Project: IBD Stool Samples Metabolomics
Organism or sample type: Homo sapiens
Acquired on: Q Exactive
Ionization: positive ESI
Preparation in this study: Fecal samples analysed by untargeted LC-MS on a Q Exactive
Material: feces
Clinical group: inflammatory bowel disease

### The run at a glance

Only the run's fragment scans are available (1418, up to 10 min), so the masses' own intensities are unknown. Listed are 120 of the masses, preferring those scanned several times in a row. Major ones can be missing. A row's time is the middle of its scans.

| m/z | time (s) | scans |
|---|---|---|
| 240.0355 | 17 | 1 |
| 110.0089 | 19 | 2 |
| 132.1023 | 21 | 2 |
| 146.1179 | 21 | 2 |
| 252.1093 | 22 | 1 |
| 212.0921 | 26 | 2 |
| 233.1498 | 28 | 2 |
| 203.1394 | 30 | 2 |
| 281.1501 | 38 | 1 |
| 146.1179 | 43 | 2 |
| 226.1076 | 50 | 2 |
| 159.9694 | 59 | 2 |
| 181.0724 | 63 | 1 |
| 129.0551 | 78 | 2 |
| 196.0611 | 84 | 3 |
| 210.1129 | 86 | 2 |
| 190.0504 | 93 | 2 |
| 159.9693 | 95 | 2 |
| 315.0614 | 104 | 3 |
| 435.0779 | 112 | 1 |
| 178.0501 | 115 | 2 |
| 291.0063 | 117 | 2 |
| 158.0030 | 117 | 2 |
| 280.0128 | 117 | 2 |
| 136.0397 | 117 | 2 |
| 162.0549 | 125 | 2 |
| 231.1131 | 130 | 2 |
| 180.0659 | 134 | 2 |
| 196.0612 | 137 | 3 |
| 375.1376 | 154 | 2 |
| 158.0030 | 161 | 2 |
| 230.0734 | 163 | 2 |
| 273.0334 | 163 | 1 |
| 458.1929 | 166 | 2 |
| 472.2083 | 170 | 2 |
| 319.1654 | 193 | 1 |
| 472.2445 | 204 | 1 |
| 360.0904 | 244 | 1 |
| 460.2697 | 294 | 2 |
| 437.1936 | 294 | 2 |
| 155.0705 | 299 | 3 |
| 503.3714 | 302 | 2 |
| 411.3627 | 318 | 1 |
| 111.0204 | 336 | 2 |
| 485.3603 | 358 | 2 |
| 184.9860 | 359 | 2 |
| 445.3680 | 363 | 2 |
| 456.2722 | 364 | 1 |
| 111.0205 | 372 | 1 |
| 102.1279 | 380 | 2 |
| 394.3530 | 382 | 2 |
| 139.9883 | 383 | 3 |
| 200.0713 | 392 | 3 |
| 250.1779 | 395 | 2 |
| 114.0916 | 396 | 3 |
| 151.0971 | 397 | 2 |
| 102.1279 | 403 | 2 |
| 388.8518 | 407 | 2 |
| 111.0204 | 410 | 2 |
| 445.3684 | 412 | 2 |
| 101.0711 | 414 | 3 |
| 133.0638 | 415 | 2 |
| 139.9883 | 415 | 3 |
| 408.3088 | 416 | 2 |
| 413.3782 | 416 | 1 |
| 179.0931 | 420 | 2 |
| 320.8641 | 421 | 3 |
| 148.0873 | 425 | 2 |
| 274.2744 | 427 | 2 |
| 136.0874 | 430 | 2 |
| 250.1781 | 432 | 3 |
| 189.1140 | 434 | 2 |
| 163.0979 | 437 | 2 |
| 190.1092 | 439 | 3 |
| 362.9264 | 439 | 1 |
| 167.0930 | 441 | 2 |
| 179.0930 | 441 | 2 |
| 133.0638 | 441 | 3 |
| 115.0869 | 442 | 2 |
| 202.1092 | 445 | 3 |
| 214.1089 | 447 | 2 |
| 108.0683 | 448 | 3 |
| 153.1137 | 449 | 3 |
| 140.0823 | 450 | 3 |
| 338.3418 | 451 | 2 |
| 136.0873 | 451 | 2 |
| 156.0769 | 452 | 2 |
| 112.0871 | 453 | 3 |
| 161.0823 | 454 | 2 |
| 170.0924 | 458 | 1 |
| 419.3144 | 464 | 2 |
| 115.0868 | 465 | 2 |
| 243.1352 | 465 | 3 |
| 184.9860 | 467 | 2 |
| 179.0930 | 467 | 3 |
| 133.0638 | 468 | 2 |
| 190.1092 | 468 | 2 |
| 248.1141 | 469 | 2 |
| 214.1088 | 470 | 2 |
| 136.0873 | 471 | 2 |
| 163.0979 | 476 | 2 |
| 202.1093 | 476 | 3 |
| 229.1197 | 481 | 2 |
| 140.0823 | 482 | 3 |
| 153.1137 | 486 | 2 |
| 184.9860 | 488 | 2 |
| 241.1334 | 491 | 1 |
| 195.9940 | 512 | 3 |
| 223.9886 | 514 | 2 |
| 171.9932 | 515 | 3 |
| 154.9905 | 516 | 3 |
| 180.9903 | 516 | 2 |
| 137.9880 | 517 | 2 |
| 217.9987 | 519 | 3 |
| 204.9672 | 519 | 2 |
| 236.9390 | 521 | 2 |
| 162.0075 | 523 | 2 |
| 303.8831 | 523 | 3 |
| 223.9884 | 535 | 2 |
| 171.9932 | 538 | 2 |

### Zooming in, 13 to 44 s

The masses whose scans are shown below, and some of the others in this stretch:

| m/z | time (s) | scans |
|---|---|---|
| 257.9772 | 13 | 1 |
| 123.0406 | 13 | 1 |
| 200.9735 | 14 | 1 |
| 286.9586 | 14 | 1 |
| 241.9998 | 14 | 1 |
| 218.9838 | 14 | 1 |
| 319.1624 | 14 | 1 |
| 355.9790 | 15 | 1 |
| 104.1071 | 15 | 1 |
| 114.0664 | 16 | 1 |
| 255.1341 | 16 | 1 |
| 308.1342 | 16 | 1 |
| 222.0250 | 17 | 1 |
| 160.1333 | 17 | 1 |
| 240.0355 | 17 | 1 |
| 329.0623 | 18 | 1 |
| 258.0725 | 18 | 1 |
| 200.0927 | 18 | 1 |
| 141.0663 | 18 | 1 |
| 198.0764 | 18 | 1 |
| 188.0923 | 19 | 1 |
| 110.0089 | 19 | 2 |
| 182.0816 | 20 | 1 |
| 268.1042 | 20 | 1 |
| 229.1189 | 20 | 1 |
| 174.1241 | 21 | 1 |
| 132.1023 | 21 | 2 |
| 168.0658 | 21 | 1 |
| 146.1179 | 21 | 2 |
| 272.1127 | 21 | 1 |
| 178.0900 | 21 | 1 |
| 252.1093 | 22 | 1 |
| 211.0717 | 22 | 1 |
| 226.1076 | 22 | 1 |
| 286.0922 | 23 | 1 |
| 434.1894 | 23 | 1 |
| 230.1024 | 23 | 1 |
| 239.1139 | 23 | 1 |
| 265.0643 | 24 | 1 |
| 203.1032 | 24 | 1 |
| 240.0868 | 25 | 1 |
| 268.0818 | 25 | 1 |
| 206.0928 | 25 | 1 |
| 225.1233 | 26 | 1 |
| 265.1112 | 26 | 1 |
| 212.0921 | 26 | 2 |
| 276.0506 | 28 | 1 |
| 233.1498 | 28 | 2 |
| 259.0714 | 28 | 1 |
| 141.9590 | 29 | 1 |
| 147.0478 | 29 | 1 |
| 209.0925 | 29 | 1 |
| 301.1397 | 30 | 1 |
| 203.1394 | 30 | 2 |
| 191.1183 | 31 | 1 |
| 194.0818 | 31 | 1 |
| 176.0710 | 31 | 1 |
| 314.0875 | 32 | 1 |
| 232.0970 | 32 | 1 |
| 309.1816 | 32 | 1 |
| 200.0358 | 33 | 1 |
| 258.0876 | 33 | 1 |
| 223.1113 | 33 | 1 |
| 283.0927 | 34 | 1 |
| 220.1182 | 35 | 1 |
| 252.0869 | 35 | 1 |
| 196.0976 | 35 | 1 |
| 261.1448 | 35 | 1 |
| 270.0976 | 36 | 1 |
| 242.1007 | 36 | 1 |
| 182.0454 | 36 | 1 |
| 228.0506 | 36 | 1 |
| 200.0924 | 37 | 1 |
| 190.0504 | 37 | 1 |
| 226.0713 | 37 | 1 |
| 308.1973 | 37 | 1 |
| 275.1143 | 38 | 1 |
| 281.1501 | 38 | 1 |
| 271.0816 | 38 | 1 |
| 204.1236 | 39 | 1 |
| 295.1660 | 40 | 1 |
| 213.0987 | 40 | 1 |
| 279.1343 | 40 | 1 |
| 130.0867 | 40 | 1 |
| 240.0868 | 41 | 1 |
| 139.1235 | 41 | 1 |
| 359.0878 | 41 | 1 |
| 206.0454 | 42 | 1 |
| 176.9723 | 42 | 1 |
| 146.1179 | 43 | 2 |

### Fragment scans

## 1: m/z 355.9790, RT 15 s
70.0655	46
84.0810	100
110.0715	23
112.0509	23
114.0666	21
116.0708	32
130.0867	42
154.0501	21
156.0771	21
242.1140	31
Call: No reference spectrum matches. No formula scored well. Low-mass fragments fit 154.0501 C7H8NO3+, 130.0867 C6H12NO2+, 116.0708 C5H10NO2+, 114.0666 C4H8N3O+, 112.0509 C4H6N3O+, 110.0715 C5H8N3+, 84.0810 C5H10N+, 70.0655 C4H8N+.

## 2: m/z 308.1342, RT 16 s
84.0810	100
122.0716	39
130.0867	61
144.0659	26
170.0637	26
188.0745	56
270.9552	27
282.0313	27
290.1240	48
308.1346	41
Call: Best ion formula, uncertain: C12H22NO8+. Estimated probability 0.83.
Fragment ions: 308.1346: C12H22NO8+ precursor; 290.1240: C12H20NO7+ (loss of H2O); 144.0659: C6H10NO3+; 130.0867: C6H12NO2+; 84.0810: C5H10N+
Ranked candidates for C12H21NO8 [M+H]+: 4% CC(=O)NC1C(O)CC(O)(C(=O)O)CC1C(O)C(O)CO; 3% CC1(C(=O)O)CCCN1OC1OC(CO)C(O)C(O)C1O; 3% CC(OC=O)OCCN(CCOC(C)C(=O)O)CC(=O)O; 90% not listed

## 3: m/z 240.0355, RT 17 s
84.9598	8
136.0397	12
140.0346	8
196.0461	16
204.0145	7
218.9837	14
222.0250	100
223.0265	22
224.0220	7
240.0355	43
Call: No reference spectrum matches. Ranked ion formulas (unconfirmed): C6H10NO9+ 0.89. Top candidate: [M+H]+ of C6H9NO9. Assuming C6H10NO9+: fragments: 222.0250 C6H8NO8+, 204.0145 C6H6NO7+, 196.0461 C5H10NO7+. Neutral losses: H2O to 222.0250, CO2 to 196.0461.

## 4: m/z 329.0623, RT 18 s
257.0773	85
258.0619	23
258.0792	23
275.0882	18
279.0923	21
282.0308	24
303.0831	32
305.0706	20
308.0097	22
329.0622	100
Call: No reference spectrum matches. No formula scored well.

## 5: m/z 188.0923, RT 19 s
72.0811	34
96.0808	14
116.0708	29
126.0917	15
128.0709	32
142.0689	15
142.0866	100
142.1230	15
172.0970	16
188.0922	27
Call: Ion formula C8H14NO4+; adduct and structure open. Estimated probability 1.00. Likely class: Carboxylic acids and derivatives.
Fragment ions: 188.0922: C8H14NO4+ precursor; 142.0866: C7H12NO2+ (loss of CH2O2); 128.0709: C6H10NO2+ (loss of C2H4O2); 126.0917: C7H12NO+ (loss of CH2O3); 116.0708: C5H10NO2+ (loss of C3H4O2); 96.0808: C6H10N+ (loss of C2H4O4); 72.0811: C4H10N+

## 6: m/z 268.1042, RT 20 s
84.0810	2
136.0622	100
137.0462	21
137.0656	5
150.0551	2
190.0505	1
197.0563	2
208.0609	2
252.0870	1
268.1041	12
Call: [M+H]+ of C10H13N5O4, probably Adenosine, Nc1ncnc2c1ncn2C1OC(CO)C(O)C1O. Estimated probability 0.71. Likely class: Purine nucleosides.
Fragment ions: 268.1041: C10H14N5O4+ precursor; 137.0462: C5H5N4O+; 136.0622: C5H6N5+ protonated adenine
Ranked candidates for C10H13N5O4 [M+H]+: 71% Adenosine, Nc1ncnc2c1ncn2C1OC(CO)C(O)C1O; 29% not listed

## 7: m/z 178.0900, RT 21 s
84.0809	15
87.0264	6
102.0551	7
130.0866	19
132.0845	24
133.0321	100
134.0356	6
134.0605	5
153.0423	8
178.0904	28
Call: C7H16NO2S+; most likely C7H15NO2S as [M+H]+. No structure assigned. Estimated probability 0.97. Likely class: Carboxylic acids and derivatives.
Fragment ions: 178.0904: C7H16NO2S+ precursor; 133.0321: C5H9O2S+ (loss of C2H7N); 132.0845: C6H14NS+ (loss of CH2O2); 130.0866: C6H12NO2+ (loss of CH4S); 102.0551: C4H8NO2+ (loss of C3H8S); 87.0264: C4H7S+ (loss of C3H9NO2); 84.0809: C5H10N+ (loss of C2H6O2S)
Ranked candidates for C7H15NO2S [M+H]+: 35% 2-(dimethylamino)-4-methylsulfanylbutanoic acid, CSCCC(C(=O)O)N(C)C; 6% 2-(ethylamino)-4-methylsulfanylbutanoic acid, CCNC(CCSC)C(=O)O; 59% not listed

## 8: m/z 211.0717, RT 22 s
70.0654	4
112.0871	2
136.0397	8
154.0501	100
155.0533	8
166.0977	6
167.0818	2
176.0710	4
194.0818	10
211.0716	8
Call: C9H11N2O4+; most likely C9H10N2O4 as [M+H]+. No structure assigned. Estimated probability 0.95.
Fragment ions: 211.0716: C9H11N2O4+ precursor; 154.0501: C7H8NO3+ (loss of C2H3NO); 136.0397: C7H6NO2+ (loss of C2H5NO2)
Ranked candidates for C9H10N2O4 [M+H]+: 8% 3-[(2-aminoacetyl)amino]-4-hydroxybenzoic acid, NCC(=O)Nc1cc(C(=O)O)ccc1O; 3% 5-[(2-aminoacetyl)amino]-2-hydroxybenzoic acid, NCC(=O)Nc1ccc(O)c(C(=O)O)c1; 89% not listed

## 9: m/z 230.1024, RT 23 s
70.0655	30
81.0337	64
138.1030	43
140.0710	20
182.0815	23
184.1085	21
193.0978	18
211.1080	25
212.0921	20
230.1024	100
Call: Ion formula C10H16NO5+; adduct and structure open. Estimated probability 0.93.
Fragment ions: 230.1024: C10H16NO5+ precursor; 212.0921: C10H14NO4+ (loss of H2O); 182.0815: C9H12NO3+ (loss of CH4O2); 140.0710: C7H10NO2+ (loss of C3H6O3); 81.0337: C5H5O+; 70.0655: C4H8N+

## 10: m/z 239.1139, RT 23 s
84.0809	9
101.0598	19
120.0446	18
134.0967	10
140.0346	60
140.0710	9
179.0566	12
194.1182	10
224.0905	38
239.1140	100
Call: Best ion formula, uncertain: C10H15N4O3+. Estimated probability 0.88.
Fragment ions: 239.1140: C10H15N4O3+ precursor; 224.0905: C9H12N4O3+•; 179.0566: C7H7N4O2+ (loss of C3H8O); 140.0710: C7H10NO2+ (loss of C3H5N3O); 140.0346: C6H6NO3+ (loss of C4H9N3); 134.0967: C9H12N+; 120.0446: C7H6NO+; 101.0598: C5H9O2+; 84.0809: C5H10N+

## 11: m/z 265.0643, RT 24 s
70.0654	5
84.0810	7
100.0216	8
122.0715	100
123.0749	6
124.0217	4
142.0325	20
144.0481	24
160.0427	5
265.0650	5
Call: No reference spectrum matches. No formula scored well. Low-mass fragments fit 84.0810 C5H10N+.

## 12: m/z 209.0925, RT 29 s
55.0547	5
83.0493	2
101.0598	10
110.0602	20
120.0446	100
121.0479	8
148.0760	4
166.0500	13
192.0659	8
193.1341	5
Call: Ion formula C10H13N2O3+; adduct and structure open. Estimated probability 1.00.
Fragment ions: 192.0659: C10H10NO3+ (loss of NH3); 166.0500: C8H8NO3+ (loss of C2H5N); 120.0446: C7H6NO+ (loss of C3H7NO2); 110.0602: C6H8NO+ (loss of C4H5NO2); 101.0598: C5H9O2+; 55.0547: C4H7+

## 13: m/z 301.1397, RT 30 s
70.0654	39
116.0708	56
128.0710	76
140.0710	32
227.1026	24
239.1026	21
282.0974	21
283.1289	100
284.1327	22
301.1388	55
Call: C13H21N2O6+; most likely C13H20N2O6 as [M+H]+. No structure assigned. Estimated probability 0.78.
Fragment ions: 301.1388: C13H21N2O6+ precursor; 283.1289: C13H19N2O5+ (loss of H2O); 239.1026: C11H15N2O4+ (loss of C2H6O2); 227.1026: C10H15N2O4+ (loss of C3H6O2); 140.0710: C7H10NO2+; 128.0710: C6H10NO2+; 116.0708: C5H10NO2+; 70.0654: C4H8N+

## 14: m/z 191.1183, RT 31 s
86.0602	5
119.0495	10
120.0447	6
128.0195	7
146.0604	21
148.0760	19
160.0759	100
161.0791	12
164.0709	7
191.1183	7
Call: C11H15N2O+; most likely C11H14N2O as [M+H]+. No structure assigned. Estimated probability 0.97. Likely class: Indoles and derivatives.
Fragment ions: 191.1183: C11H15N2O+ precursor; 160.0759: C10H10NO+ (loss of CH5N); 148.0760: C9H10NO+ (loss of C2H5N); 146.0604: C9H8NO+ (loss of C2H7N); 120.0447: C7H6NO+ (loss of C4H9N); 119.0495: C8H7O+ (loss of C3H8N2); 86.0602: C4H8NO+
Ranked candidates for C11H14N2O [M+H]+: 33% N-Methylserotonin, CNCCc1c[nH]c2ccc(O)cc12; 28% Norpsilocin, CNCCc1c[nH]c2cccc(O)c12; 39% not listed

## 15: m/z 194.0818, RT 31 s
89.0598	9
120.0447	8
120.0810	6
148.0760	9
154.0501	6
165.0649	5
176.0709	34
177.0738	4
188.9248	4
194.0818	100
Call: Best ion formula, uncertain: C10H12NO3+. Estimated probability 0.53.
Fragment ions: 194.0818: C10H12NO3+ precursor; 176.0709: C10H10NO2+ (loss of H2O); 154.0501: C7H8NO3+ (loss of C3H4); 148.0760: C9H10NO+ (loss of CH2O2); 120.0810: C8H10N+ (loss of C2H2O3); 120.0447: C7H6NO+ (loss of C3H6O2); 89.0598: C4H9O2+

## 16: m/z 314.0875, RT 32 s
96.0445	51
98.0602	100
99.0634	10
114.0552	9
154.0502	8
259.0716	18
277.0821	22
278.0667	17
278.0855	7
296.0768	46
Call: Best ion formula, uncertain: C13H16NO8+. Estimated probability 0.83.
Fragment ions: 296.0768: C13H14NO7+ (loss of H2O); 278.0667: C13H12NO6+ (loss of 2 H2O); 154.0502: C7H8NO3+; 114.0552: C5H8NO2+; 98.0602: C5H8NO+; 96.0445: C5H6NO+

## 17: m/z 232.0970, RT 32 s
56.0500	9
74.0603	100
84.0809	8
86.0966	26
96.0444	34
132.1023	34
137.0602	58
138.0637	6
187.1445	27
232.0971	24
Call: C13H14NO3+; most likely C13H14NO3 as [M]+. No structure assigned. Estimated probability 0.79.
Fragment ions: 232.0971: C13H14NO3+ precursor; 137.0602: C8H9O2+ (loss of C5H5NO); 96.0444: C5H6NO+; 84.0809: C5H10N+; 74.0603: C3H8NO+; 56.0500: C3H6N+
Ranked candidates for C13H14NO3 [M]+: 15% Oc1ccc[n+](CCc2ccc(O)c(O)c2)c1 (in silico); 85% not listed

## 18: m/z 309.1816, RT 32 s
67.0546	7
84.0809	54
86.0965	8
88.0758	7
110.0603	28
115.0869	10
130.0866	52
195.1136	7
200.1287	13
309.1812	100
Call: Best ion formula, uncertain: C16H25N2O4+. Estimated probability 0.81.
Fragment ions: 309.1812: C16H25N2O4+ precursor; 200.1287: C10H18NO3+; 195.1136: C10H15N2O2+; 130.0866: C6H12NO2+; 115.0869: C5H11N2O+; 110.0603: C6H8NO+; 88.0758: C4H10NO+; 86.0965: C5H12N+; 84.0809: C5H10N+; 67.0546: C5H7+

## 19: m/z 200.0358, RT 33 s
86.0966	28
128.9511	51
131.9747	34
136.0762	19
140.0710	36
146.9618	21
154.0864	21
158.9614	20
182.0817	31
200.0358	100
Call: Probably not a sample metabolite as such: iron adduct ion, FeC5H12N4O+. Estimated probability 0.96.

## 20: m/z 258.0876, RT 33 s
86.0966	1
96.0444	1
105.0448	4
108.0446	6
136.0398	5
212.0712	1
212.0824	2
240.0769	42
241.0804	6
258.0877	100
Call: C13H12N3O3+; most likely C13H11N3O3 as [M+H]+. No structure assigned. Estimated probability 0.97.
Fragment ions: 258.0877: C13H12N3O3+ precursor; 240.0769: C13H10N3O2+ (loss of H2O); 212.0824: C12H10N3O+ (loss of CH2O2); 136.0398: C7H6NO2+; 108.0446: C6H6NO+; 105.0448: C6H5N2+

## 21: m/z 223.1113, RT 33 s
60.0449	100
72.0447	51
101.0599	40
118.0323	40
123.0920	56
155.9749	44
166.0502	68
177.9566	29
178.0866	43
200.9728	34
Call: Best ion formula, uncertain: C8H19N2O3S+. Another ion of the same compound would help confirm this. Estimated probability 0.54.
Fragment ions: 123.0920: C7H11N2+; 118.0323: C4H8NOS+; 101.0599: C5H9O2+; 72.0447: C3H6NO+; 60.0449: C2H6NO+

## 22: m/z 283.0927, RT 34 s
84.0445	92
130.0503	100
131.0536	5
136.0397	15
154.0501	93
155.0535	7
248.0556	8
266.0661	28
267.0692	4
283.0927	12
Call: C12H15N2O6+; most likely C12H14N2O6 as [M+H]+. No structure assigned. Estimated probability 1.00. Likely class: Carboxylic acids and derivatives.
Fragment ions: 283.0927: C12H15N2O6+ precursor; 266.0661: C12H12NO6+ (loss of NH3); 248.0556: C12H10NO5+ (loss of H2O + NH3); 154.0501: C7H8NO3+; 136.0397: C7H6NO2+; 130.0503: C5H8NO3+; 84.0445: C4H6NO+
Ranked candidates for C12H14N2O6 [M+H]+: 6% NC(CCC(=O)Nc1ccc(O)c(C(=O)O)c1)C(=O)O; 4% NC(CCC(=O)Nc1cc(C(=O)O)ccc1O)C(=O)O (in silico); 90% not listed

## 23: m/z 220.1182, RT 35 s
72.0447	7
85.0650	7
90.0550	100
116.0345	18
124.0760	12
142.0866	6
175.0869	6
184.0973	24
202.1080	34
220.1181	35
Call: Level 2: pantothenic acid | C9H17NO5 | [M+H]+ | CC(C)(CO)C(O)C(=O)NCCC(=O)O. Belongs to Organic oxygen compounds / Organooxygen compounds.
Fragment ions: 220.1181: C9H18NO5+ precursor; 202.1080: C9H16NO4+ (loss of H2O); 184.0973: C9H14NO3+ (loss of 2 H2O); 142.0866: C7H12NO2+ (loss of C2H6O3); 124.0760: C7H10NO+; 116.0345: C4H6NO3+ from *C(=O)NCCC(=O)O; 90.0550: C3H8NO2+; 85.0650: C5H9O+; 72.0447: C3H6NO+

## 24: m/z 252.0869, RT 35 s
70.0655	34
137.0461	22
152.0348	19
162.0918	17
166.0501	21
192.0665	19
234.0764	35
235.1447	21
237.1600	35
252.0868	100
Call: Best ion formula, uncertain: C12H14NO5+. Estimated probability 0.82.
Fragment ions: 252.0868: C12H14NO5+ precursor; 234.0764: C12H12NO4+ (loss of H2O); 192.0665: C10H10NO3+ (loss of C2H4O2); 166.0501: C8H8NO3+ (loss of C4H6O2); 162.0918: C10H12NO+ (loss of C2H2O4); 152.0348: C7H6NO3+; 70.0655: C4H8N+

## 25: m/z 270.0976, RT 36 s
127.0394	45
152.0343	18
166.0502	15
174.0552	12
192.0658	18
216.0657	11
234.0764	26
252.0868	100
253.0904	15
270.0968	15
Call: C12H16NO6+; most likely C12H15NO6 as [M+H]+. No structure assigned. Estimated probability 0.97.
Fragment ions: 270.0968: C12H16NO6+ precursor; 252.0868: C12H14NO5+ (loss of H2O); 234.0764: C12H12NO4+ (loss of 2 H2O); 216.0657: C12H10NO3+ (loss of 3 H2O); 192.0658: C10H10NO3+ (loss of C2H6O3); 174.0552: C10H8NO2+; 166.0502: C8H8NO3+; 152.0343: C7H6NO3+; 127.0394: C6H7O3+

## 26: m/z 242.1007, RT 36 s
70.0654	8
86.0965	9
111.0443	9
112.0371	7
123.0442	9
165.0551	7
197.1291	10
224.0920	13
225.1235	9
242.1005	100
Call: Comes out with scan 23, and together they fit one molecule, C9H17NO5, as [M+H]+ there and [M+Na]+ here. The ion is then C9H17NNaO5+.

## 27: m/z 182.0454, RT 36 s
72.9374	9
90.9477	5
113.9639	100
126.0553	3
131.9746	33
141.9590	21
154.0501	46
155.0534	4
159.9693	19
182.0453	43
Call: Best ion formula, uncertain: C8H8NO4+. Some main peaks are unassigned, so the spectrum may be mixed.

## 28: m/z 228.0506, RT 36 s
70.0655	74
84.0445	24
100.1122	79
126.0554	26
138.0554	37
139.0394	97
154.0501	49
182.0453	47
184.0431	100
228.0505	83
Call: C9H10NO6+; most likely C9H9NO6 as [M+H]+. No structure assigned. Estimated probability 0.70.
Fragment ions: 228.0505: C9H10NO6+ precursor; 182.0453: C8H8NO4+ (loss of CH2O2); 154.0501: C7H8NO3+ (loss of C2H2O3); 139.0394: C7H7O3+ (loss of C2H3NO3); 138.0554: C7H8NO2+ (loss of C2H2O4); 126.0554: C6H8NO2+; 84.0445: C4H6NO+

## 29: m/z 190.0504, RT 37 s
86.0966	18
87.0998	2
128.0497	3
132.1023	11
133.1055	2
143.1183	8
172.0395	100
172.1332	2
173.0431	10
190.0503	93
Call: Best ion formula, uncertain: C10H8NO3+. Estimated probability 0.62.
Fragment ions: 190.0503: C10H8NO3+ precursor; 172.0395: C10H6NO2+ (loss of H2O)

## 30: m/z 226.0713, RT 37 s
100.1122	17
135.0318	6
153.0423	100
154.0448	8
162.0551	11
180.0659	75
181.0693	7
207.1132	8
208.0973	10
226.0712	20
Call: C10H12NO5+; most likely C10H11NO5 as [M+H]+. No structure assigned. Estimated probability 0.98. Likely class: Carboxylic acids and derivatives.
Fragment ions: 226.0712: C10H12NO5+ precursor; 180.0659: C9H10NO3+ (loss of CH2O2); 162.0551: C9H8NO2+ (loss of CH2O2 + H2O); 153.0423: C7H7NO3+•

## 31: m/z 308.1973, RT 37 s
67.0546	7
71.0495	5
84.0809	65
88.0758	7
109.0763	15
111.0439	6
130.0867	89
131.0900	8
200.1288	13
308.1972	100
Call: Best ion formula, uncertain: C16H26N3O3+. Estimated probability 0.82. Likely class: Carboxylic acids and derivatives.
Fragment ions: 308.1972: C16H26N3O3+ precursor; 200.1288: C10H18NO3+; 130.0867: C6H12NO2+; 111.0439: C6H7O2+; 109.0763: C6H9N2+; 88.0758: C4H10NO+; 84.0809: C5H10N+; 71.0495: C4H7O+; 67.0546: C5H7+

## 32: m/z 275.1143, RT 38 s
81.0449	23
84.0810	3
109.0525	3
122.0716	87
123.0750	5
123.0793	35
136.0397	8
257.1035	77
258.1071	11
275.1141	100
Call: C13H15N4O3+; most likely C13H14N4O3 as [M+H]+. No structure assigned. Estimated probability 0.79. Likely class: Benzene and substituted derivatives.
Fragment ions: 275.1141: C13H15N4O3+ precursor; 257.1035: C13H13N4O2+ (loss of H2O); 136.0397: C7H6NO2+; 123.0793: C6H9N3+•; 122.0716: C6H8N3+; 81.0449: C4H5N2+
Ranked candidates for C13H14N4O3 [M+H]+: 10% Cc1ncc(CNc2cc(C(=O)O)ccc2O)c(N)n1 (in silico); 90% not listed

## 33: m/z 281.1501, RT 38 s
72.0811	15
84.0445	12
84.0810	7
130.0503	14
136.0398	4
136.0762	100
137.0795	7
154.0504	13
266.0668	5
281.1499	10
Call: [M+H]+ of C14H20N2O4; a weak lead is Val-Tyr, CC(C)C(N)C(=O)NC(Cc1ccc(O)cc1)C(=O)O or something close to it. Estimated probability 0.65. Likely class: Carboxylic acids and derivatives.
Fragment ions: 281.1499: C14H21N2O4+ precursor; 154.0504: C7H8NO3+; 136.0762: C8H10NO+; 130.0503: C5H8NO3+; 84.0810: C5H10N+; 84.0445: C4H6NO+; 72.0811: C4H10N+
Ranked candidates for C14H20N2O4 [M+H]+: 21% Val-Tyr, CC(C)C(N)C(=O)NC(Cc1ccc(O)cc1)C(=O)O; 5% Tyrosyl-Valine, CC(C)C(NC(=O)C(N)Cc1ccc(O)cc1)C(=O)O; 74% not listed

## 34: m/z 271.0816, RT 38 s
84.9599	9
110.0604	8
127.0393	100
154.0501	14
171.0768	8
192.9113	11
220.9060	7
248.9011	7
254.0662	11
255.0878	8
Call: Best ion formula, uncertain: C12H15O7+. Estimated probability 0.53.
Fragment ions: 127.0393: C6H7O3+

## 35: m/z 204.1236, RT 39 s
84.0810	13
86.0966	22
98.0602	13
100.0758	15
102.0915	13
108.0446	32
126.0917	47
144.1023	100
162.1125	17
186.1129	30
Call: Ion formula C9H18NO4+; adduct and structure open. Estimated probability 1.00.
Fragment ions: 186.1129: C9H16NO3+ (loss of H2O); 162.1125: C7H16NO3+ (loss of C2H2O); 144.1023: C7H14NO2+ (loss of C2H4O2); 126.0917: C7H12NO+ (loss of C2H6O3); 108.0446: C6H6NO+; 102.0915: C5H12NO+; 100.0758: C5H10NO+; 98.0602: C5H8NO+; 86.0966: C5H12N+; 84.0810: C5H10N+

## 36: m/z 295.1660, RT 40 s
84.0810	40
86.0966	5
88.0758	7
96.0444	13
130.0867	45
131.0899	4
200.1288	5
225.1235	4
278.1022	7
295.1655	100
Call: Ion formula C15H23N2O4+; adduct and structure open. Estimated probability 0.92. Likely class: Carboxylic acids and derivatives.
Fragment ions: 295.1655: C15H23N2O4+ precursor; 225.1235: C11H17N2O3+ (loss of C4H6O); 200.1288: C10H18NO3+ (loss of C5H5NO); 130.0867: C6H12NO2+; 96.0444: C5H6NO+; 88.0758: C4H10NO+; 86.0966: C5H12N+; 84.0810: C5H10N+

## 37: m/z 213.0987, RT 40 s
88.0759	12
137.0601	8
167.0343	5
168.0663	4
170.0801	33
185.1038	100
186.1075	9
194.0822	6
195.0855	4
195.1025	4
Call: C8H13N4O3+; most likely C8H12N4O3 as [M+H]+. No structure assigned. Estimated probability 0.94. Likely class: Diazines.
Fragment ions: 185.1038: C7H13N4O2+ (loss of CO); 170.0801: C6H10N4O2+•; 88.0759: C4H10NO+
Ranked candidates for C8H12N4O3 [M+H]+: 49% CN(C=O)c1c(N)n(C)c(=O)n(C)c1=O; 51% not listed

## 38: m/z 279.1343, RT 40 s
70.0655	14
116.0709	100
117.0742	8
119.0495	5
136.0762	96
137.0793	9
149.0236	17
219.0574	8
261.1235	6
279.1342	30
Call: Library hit: tyrosyl-proline; C14H18N2O4; [M+H]+; c1cc(CC(N)C(=O)N2CCCC2C(=O)O)ccc1O. No standard was run, so an isomer is possible. Class: Organic acids and derivatives / Carboxylic acids and derivatives.
Fragment ions: 279.1342: C14H19N2O4+ precursor; 149.0236: C8H5O3+; 136.0762: C8H10NO+ tyrosine immonium; 119.0495: C8H7O+; 116.0709: C5H10NO2+ from *N1CCCC1C(=O)O; 70.0655: C4H8N+ pyrrolinium (proline/pyrrolidine immonium)

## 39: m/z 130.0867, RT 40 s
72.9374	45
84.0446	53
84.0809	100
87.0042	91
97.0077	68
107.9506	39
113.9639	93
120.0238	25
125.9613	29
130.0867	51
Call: C6H12NO2+; most likely C6H11NO2 as [M+H]+. No structure assigned. Some main peaks are unassigned, so the spectrum may be mixed.

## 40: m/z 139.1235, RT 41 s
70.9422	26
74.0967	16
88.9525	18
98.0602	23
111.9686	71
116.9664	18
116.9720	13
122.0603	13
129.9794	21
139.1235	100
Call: Best ion formula, uncertain: C8H15N2+. This spectrum alone may not be enough to confirm it. Some main peaks are unassigned, so the spectrum may be mixed.

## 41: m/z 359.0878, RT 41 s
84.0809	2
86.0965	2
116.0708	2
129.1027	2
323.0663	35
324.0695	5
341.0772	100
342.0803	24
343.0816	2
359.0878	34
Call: Level 4: C17H14N2O7 | [M+H]+.
Fragment ions: 359.0878: C17H15N2O7+ precursor; 341.0772: C17H13N2O6+ (loss of H2O); 323.0663: C17H11N2O5+ (loss of 2 H2O)

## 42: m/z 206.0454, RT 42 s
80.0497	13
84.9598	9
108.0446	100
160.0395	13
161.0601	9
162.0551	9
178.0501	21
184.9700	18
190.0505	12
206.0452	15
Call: Ion formula C10H8NO4+; adduct and structure open. A better scan would help confirm this. Estimated probability 0.97.
Fragment ions: 206.0452: C10H8NO4+ precursor; 178.0501: C9H8NO3+ (loss of CO); 162.0551: C9H8NO2+ (loss of CO2); 160.0395: C9H6NO2+ (loss of CH2O2); 108.0446: C6H6NO+ (loss of C4H2O3)

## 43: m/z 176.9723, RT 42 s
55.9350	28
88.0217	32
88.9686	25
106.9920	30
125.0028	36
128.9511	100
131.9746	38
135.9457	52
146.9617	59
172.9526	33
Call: Reads as inorganic or metal-containing ion. Estimated probability 0.80.

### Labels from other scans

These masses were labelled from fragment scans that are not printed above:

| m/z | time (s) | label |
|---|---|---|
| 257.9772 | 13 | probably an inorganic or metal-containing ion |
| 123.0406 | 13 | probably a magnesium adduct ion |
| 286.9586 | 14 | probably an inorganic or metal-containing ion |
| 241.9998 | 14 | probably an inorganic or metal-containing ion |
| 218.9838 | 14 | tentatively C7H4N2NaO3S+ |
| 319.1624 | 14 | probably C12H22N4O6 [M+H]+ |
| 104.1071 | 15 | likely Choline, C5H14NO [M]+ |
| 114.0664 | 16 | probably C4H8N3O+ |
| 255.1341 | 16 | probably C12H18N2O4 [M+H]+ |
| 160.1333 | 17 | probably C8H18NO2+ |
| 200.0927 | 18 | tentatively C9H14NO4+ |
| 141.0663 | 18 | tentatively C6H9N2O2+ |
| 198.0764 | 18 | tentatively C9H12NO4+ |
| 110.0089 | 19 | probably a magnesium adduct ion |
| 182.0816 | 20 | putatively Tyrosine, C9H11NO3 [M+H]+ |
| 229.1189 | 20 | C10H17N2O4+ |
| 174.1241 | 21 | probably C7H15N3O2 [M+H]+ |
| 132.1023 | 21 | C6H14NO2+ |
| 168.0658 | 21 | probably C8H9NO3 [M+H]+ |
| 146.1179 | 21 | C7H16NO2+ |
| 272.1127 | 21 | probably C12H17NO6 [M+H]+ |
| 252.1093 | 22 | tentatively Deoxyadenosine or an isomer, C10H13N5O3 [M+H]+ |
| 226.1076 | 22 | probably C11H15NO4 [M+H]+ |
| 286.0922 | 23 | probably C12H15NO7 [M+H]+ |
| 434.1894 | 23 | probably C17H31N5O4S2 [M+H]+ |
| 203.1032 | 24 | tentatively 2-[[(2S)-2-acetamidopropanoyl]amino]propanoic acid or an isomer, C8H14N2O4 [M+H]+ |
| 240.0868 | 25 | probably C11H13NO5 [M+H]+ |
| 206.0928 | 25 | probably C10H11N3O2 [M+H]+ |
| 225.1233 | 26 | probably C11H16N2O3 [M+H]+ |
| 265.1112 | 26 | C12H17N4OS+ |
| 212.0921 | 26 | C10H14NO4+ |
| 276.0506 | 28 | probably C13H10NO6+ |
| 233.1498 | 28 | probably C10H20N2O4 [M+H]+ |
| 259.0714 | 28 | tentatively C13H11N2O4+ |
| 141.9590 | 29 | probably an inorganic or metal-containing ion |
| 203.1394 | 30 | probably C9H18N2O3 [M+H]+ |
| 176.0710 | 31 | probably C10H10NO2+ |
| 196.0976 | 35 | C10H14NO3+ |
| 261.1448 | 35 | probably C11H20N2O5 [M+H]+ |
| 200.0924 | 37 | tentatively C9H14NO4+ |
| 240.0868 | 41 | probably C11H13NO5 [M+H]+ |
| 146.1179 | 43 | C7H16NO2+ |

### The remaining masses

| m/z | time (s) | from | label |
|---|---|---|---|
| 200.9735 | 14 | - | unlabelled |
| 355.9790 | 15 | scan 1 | unlabelled |
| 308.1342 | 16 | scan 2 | tentatively C12H22NO8+ |
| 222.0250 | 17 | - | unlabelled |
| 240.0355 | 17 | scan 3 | unlabelled |
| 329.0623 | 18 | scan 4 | unlabelled |
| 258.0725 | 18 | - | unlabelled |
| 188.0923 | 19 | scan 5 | C8H14NO4+ |
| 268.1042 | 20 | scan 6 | likely Adenosine, C10H13N5O4 [M+H]+ |
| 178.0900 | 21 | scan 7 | probably C7H15NO2S [M+H]+ |
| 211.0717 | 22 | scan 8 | probably C9H10N2O4 [M+H]+ |
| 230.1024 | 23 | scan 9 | C10H16NO5+ |
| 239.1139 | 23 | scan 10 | tentatively C10H15N4O3+ |
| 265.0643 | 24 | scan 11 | unlabelled |
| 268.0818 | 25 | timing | probably [M+H-H2O]+ of the molecule that gives 286.0922 (C12H15NO7) |
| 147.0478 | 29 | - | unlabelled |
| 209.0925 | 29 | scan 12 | C10H13N2O3+ |
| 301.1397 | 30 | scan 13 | probably C13H20N2O6 [M+H]+ |
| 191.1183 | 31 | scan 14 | probably C11H14N2O [M+H]+ |
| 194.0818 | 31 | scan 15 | tentatively C10H12NO3+ |
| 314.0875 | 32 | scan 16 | tentatively C13H16NO8+ |
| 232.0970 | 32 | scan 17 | probably C13H14NO3 [M]+ |
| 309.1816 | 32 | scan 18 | tentatively C16H25N2O4+ |
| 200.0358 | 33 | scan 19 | probably an iron adduct ion |
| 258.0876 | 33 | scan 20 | probably C13H11N3O3 [M+H]+ |
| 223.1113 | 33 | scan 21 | tentatively C8H19N2O3S+ |
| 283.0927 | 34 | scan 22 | probably C12H14N2O6 [M+H]+ |
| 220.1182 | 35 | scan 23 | putatively pantothenic acid, C9H17NO5 [M+H]+ |
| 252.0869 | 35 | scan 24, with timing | probably [M+H-H2O]+ of the molecule that gives 270.0976 (C12H15NO6) |
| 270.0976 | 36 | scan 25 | probably C12H15NO6 [M+H]+ |
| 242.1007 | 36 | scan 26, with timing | probably [M+Na]+ of the molecule that gives 220.1182 (putatively pantothenic acid) |
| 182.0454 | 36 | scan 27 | tentatively C8H8NO4+ (the spectrum may be mixed) |
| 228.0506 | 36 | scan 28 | probably C9H9NO6 [M+H]+ |
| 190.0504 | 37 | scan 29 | tentatively C10H8NO3+ |
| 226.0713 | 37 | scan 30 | probably C10H11NO5 [M+H]+ |
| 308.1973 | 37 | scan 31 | tentatively C16H26N3O3+ |
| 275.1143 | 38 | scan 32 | probably C13H14N4O3 [M+H]+ |
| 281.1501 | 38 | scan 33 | tentatively Val-Tyr or an isomer, C14H20N2O4 [M+H]+ |
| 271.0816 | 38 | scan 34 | tentatively C12H15O7+ |
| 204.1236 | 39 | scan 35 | C9H18NO4+ |
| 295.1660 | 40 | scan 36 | C15H23N2O4+ |
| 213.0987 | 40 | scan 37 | probably C8H12N4O3 [M+H]+ |
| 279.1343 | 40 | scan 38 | putatively tyrosyl-proline, C14H18N2O4 [M+H]+ |
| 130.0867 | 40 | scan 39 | probably C6H11NO2 [M+H]+ (the spectrum may be mixed) |
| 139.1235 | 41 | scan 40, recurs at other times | tentatively C8H15N2+ (the spectrum may be mixed) (perhaps background, or a peak's tail) |
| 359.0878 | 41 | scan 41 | probably C17H14N2O7 [M+H]+ |
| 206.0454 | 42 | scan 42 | probably C10H8NO4+ |
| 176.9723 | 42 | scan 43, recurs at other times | probably an inorganic or metal-containing ion (perhaps background, or a peak's tail) |

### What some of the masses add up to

- At 23 s, 2 masses probably come from one molecule, C12H15NO7: 286.0922 [M+H]+ and 268.0818 [M+H-H2O]+.
- At 35 s, 2 masses probably come from one molecule, putatively pantothenic acid (C9H17NO5): 220.1182 [M+H]+ and 242.1007 [M+Na]+.
- At 36 s, 2 masses probably come from one molecule, C12H15NO6: 270.0976 [M+H]+ and 252.0869 [M+H-H2O]+.